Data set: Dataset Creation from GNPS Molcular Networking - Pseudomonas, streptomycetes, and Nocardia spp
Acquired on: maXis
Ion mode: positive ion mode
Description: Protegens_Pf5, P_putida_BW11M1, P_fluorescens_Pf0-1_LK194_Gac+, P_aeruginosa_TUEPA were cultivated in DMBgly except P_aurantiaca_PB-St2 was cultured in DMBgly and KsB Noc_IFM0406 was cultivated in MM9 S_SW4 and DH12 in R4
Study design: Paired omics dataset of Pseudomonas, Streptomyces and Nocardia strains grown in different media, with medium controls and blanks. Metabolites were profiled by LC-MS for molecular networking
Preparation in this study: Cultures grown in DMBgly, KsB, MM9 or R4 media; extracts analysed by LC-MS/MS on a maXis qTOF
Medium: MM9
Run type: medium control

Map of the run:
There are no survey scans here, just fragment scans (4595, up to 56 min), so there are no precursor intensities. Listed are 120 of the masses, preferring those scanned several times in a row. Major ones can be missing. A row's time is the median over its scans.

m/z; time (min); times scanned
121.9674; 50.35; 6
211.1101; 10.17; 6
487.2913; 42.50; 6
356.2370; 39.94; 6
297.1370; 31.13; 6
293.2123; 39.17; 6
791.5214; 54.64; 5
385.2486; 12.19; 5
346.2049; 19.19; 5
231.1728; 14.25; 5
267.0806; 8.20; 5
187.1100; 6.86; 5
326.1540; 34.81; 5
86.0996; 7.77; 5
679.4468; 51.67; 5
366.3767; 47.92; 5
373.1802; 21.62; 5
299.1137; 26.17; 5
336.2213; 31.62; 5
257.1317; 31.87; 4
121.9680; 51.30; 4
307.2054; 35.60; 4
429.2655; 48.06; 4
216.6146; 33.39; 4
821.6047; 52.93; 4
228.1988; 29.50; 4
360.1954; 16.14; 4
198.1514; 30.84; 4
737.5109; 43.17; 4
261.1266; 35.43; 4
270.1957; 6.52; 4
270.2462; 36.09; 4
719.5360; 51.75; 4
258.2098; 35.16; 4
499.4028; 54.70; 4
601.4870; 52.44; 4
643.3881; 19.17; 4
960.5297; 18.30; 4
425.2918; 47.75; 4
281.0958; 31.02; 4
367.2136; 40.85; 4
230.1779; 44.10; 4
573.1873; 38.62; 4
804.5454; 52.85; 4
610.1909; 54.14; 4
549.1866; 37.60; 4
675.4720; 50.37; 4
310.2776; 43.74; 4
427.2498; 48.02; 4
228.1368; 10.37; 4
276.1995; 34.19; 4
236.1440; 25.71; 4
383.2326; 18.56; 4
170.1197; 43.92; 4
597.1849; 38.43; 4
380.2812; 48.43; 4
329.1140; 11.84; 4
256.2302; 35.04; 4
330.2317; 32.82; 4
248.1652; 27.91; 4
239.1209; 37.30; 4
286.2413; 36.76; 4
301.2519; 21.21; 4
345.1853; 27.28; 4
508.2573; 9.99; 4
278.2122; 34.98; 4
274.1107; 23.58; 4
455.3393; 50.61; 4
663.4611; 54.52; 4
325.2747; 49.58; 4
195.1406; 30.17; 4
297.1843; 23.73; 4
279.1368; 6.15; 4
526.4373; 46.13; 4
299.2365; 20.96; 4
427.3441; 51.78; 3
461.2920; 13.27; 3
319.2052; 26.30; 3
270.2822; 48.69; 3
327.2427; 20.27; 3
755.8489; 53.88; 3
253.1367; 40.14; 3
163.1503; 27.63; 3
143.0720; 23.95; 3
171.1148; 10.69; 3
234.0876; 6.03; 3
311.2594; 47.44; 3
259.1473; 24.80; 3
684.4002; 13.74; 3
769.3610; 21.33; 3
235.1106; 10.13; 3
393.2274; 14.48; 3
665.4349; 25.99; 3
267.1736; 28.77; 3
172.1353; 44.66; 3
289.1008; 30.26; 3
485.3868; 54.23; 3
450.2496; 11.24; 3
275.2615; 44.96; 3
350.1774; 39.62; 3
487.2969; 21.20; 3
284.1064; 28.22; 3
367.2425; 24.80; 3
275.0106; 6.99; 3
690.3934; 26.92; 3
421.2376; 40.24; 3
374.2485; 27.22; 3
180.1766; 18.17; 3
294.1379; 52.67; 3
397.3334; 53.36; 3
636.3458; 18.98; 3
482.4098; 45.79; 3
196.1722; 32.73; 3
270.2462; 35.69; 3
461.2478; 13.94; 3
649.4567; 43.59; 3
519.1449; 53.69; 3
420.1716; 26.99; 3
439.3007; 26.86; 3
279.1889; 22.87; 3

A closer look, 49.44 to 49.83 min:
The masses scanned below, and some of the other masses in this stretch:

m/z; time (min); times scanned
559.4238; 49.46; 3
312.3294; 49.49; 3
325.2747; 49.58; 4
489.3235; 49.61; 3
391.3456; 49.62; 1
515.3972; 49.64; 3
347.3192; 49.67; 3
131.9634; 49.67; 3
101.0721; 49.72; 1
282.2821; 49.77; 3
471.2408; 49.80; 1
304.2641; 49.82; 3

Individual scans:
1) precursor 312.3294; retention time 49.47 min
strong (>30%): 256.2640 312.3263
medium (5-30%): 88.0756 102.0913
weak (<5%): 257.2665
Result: Likely formula C20H41NO ([M+H]+, ion C20H42NO+).
Candidates for C20H41NO [M+H]+, with the chance of each:
- Palmitamide, N-isobutyl-, CCCCCCCCCCCCCCCC(=O)NCC(C)C, p=0.09
- N-butylhexadecanamide, CCCCCCCCCCCCCCCC(=O)NCCCC, p=0.08
- something else, p=0.83
Peak assignments:
- m/z 312.3263 precursor
- m/z 256.2640 C16H34NO+
- m/z 102.0913 C5H12NO+
- m/z 88.0756 C4H10NO+

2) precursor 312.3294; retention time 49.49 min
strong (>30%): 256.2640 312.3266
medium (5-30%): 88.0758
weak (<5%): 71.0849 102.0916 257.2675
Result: Likely formula C20H41NO ([M+H]+, ion C20H42NO+).
Candidates for C20H41NO [M+H]+, with the chance of each:
- Palmitamide, N-isobutyl-, CCCCCCCCCCCCCCCC(=O)NCC(C)C, p=0.09
- N-butylhexadecanamide, CCCCCCCCCCCCCCCC(=O)NCCCC, p=0.08
- something else, p=0.83
Peak assignments:
- m/z 312.3266 precursor
- m/z 256.2640 C16H34NO+
- m/z 102.0916 C5H12NO+
- m/z 88.0758 C4H10NO+
- m/z 71.0849 C5H11+

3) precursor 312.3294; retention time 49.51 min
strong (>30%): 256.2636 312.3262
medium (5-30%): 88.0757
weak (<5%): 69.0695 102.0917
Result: Likely formula C20H41NO ([M+H]+, ion C20H42NO+).
Candidates for C20H41NO [M+H]+, with the chance of each:
- Palmitamide, N-isobutyl-, CCCCCCCCCCCCCCCC(=O)NCC(C)C, p=0.09
- N-butylhexadecanamide, CCCCCCCCCCCCCCCC(=O)NCCCC, p=0.08
- something else, p=0.83
Peak assignments:
- m/z 312.3262 precursor
- m/z 256.2636 C16H34NO+
- m/z 102.0917 C5H12NO+
- m/z 88.0757 C4H10NO+
- m/z 69.0695 C5H9+

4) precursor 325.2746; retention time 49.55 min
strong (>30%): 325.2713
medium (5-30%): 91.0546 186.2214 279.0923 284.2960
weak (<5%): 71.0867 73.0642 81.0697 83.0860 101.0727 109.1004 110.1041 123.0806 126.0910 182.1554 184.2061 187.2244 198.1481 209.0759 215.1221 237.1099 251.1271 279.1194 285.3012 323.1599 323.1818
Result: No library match. No confident formula. Low-mass fragments fit 123.0806 C8H11O+, 91.0546 C7H7+, 83.0860 C6H11+, 81.0697 C6H9+.

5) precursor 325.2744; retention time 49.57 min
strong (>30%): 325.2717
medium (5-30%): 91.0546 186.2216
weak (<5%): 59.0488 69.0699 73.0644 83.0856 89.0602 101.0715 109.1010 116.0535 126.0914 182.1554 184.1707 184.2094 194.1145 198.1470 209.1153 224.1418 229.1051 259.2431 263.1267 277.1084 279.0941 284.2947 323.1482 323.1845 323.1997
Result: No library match. No confident formula. Low-mass fragments fit 109.1010 C8H13+, 101.0715 C4H9N2O+, 91.0546 C7H7+, 89.0602 C4H9O2+, 83.0856 C6H11+, 69.0699 C5H9+, 59.0488 C3H7O+.

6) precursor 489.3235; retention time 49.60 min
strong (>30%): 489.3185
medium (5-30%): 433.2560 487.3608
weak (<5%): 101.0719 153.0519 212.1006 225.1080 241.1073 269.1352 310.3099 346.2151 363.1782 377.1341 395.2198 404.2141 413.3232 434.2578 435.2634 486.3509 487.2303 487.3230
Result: Tentative composition C27H46NaO6+.

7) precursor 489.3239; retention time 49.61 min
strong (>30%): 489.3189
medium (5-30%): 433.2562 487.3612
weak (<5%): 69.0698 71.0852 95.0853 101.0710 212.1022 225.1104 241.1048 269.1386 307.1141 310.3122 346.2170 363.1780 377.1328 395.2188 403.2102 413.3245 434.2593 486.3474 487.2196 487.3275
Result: Tentative composition C27H46NaO6+.

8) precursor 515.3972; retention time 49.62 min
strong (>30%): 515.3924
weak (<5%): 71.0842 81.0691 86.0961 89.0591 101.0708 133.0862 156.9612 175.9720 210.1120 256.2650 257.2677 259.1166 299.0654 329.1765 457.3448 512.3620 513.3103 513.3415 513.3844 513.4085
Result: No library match. No confident formula. Low-mass fragments fit 133.0862 C6H13O3+, 101.0708 C4H9N2O+, 86.0961 C5H12N+.

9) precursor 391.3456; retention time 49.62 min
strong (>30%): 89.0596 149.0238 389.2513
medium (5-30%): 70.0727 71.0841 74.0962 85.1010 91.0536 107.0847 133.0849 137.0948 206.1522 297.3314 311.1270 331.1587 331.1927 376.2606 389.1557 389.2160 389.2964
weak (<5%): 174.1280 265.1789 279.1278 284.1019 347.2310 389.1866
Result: Tentative composition C22H47O5+.

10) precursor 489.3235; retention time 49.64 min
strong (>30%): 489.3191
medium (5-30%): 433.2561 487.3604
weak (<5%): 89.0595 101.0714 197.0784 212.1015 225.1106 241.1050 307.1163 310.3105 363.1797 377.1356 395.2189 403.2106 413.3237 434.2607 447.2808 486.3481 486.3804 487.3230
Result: Tentative composition C27H46NaO6+.

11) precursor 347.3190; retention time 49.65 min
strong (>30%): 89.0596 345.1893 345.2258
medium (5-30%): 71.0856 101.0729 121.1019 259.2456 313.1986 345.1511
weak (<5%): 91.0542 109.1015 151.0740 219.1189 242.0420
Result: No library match. No confident formula. Low-mass fragments fit 121.1019 C9H13+, 89.0596 C4H9O2+, 71.0856 C5H11+.

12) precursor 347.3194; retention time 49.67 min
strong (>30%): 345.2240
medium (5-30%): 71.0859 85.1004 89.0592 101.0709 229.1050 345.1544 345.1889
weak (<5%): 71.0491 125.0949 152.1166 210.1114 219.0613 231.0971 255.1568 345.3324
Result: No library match. No confident formula. Low-mass fragments fit 101.0709 C4H9N2O+, 89.0592 C4H9O2+, 71.0859 C5H11+.

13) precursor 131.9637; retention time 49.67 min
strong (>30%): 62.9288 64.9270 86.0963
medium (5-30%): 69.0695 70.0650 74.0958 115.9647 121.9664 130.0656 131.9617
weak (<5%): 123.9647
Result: Likely inorganic or metal-containing ion.

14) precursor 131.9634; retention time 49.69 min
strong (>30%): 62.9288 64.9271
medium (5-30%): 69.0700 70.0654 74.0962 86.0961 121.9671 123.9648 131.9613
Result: Likely inorganic or metal-containing ion.

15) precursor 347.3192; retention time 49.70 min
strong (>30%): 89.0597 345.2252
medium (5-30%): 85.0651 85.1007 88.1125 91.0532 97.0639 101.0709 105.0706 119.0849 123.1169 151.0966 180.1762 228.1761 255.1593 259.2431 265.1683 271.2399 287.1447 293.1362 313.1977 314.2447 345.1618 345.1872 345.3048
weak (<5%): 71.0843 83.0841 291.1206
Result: Tentative composition C20H43O4+. The call may need more than this one scan.

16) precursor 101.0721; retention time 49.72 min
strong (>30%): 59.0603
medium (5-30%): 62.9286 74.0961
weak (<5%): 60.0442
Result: Likely formula C4H8N2O ([M+H]+, ion C4H9N2O+).
Peak assignments:
- m/z 60.0442 C2H6NO+
- m/z 59.0603 C2H7N2+

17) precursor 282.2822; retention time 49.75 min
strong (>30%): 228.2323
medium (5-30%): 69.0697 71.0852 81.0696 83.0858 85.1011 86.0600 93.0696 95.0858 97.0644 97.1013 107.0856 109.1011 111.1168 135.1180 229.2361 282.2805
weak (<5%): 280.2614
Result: Ion formula C18H36NO+; adduct and structure open.
Peak assignments:
- m/z 282.2805 precursor
- m/z 228.2323 C14H30NO+
- m/z 111.1168 C8H15+
- m/z 109.1011 C8H13+
- m/z 107.0856 C8H11+
- m/z 97.1013 C7H13+
- m/z 97.0644 C6H9O+
- m/z 95.0858 C7H11+
- m/z 93.0696 C7H9+
- m/z 86.0600 C4H8NO+
- m/z 85.1011 C6H13+
- m/z 83.0858 C6H11+
- m/z 81.0696 C6H9+
- m/z 71.0852 C5H11+
- m/z 69.0697 C5H9+

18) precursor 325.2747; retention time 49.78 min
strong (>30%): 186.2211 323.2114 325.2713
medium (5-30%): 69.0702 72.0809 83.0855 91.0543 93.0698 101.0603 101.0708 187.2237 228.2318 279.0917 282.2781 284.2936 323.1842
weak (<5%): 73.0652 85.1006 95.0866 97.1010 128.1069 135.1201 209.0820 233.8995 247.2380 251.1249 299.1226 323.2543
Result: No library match. No confident formula. Low-mass fragments fit 101.0708 C4H9N2O+, 101.0603 C5H9O2+, 97.1010 C7H13+, 93.0698 C7H9+, 91.0543 C7H7+, 83.0855 C6H11+, 73.0652 C4H9O+, 72.0809 C4H10N+, 69.0702 C5H9+.

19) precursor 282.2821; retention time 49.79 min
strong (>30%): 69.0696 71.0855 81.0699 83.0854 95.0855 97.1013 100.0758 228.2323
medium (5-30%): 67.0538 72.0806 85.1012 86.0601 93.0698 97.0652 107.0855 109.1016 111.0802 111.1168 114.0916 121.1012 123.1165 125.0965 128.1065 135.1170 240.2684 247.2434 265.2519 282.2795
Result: Ion formula C18H36NO+; adduct and structure open.
Peak assignments:
- m/z 282.2795 precursor
- m/z 265.2519 C18H33O+
- m/z 240.2684 C16H34N+
- m/z 228.2323 C14H30NO+
- m/z 135.1170 C10H15+
- m/z 128.1065 C7H14NO+
- m/z 125.0965 C8H13O+
- m/z 123.1165 C9H15+
- m/z 121.1012 C9H13+
- m/z 114.0916 C6H12NO+
- m/z 111.1168 C8H15+
- m/z 111.0802 C7H11O+
- m/z 109.1016 C8H13+
- m/z 107.0855 C8H11+
- m/z 100.0758 C5H10NO+
- m/z 97.1013 C7H13+
- m/z 97.0652 C6H9O+
- m/z 95.0855 C7H11+
- m/z 93.0698 C7H9+
- m/z 86.0601 C4H8NO+
- m/z 85.1012 C6H13+
- m/z 83.0854 C6H11+
- m/z 81.0699 C6H9+
- m/z 72.0806 C4H10N+
- m/z 71.0855 C5H11+
- m/z 69.0696 C5H9+
- m/z 67.0538 C5H7+

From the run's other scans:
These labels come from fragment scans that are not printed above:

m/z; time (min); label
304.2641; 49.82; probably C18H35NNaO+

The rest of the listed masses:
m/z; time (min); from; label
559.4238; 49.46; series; likely an ethoxylated polymer, one of a series 44.026 Da apart in neutral mass
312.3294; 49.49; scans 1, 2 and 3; probably C20H41NO [M+H]+
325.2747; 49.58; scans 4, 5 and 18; unknown
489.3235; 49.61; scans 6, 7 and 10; tentatively C27H46NaO6+
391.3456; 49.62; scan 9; tentatively C22H47O5+
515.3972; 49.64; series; likely an ethoxylated polymer, one of a series 44.026 Da apart in neutral mass
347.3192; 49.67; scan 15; tentatively C20H43O4+
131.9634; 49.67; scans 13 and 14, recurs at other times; probably an inorganic or metal-containing ion (perhaps background, or a peak's tail)
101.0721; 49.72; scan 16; probably C4H8N2O [M+H]+
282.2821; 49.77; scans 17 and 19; C18H36NO+
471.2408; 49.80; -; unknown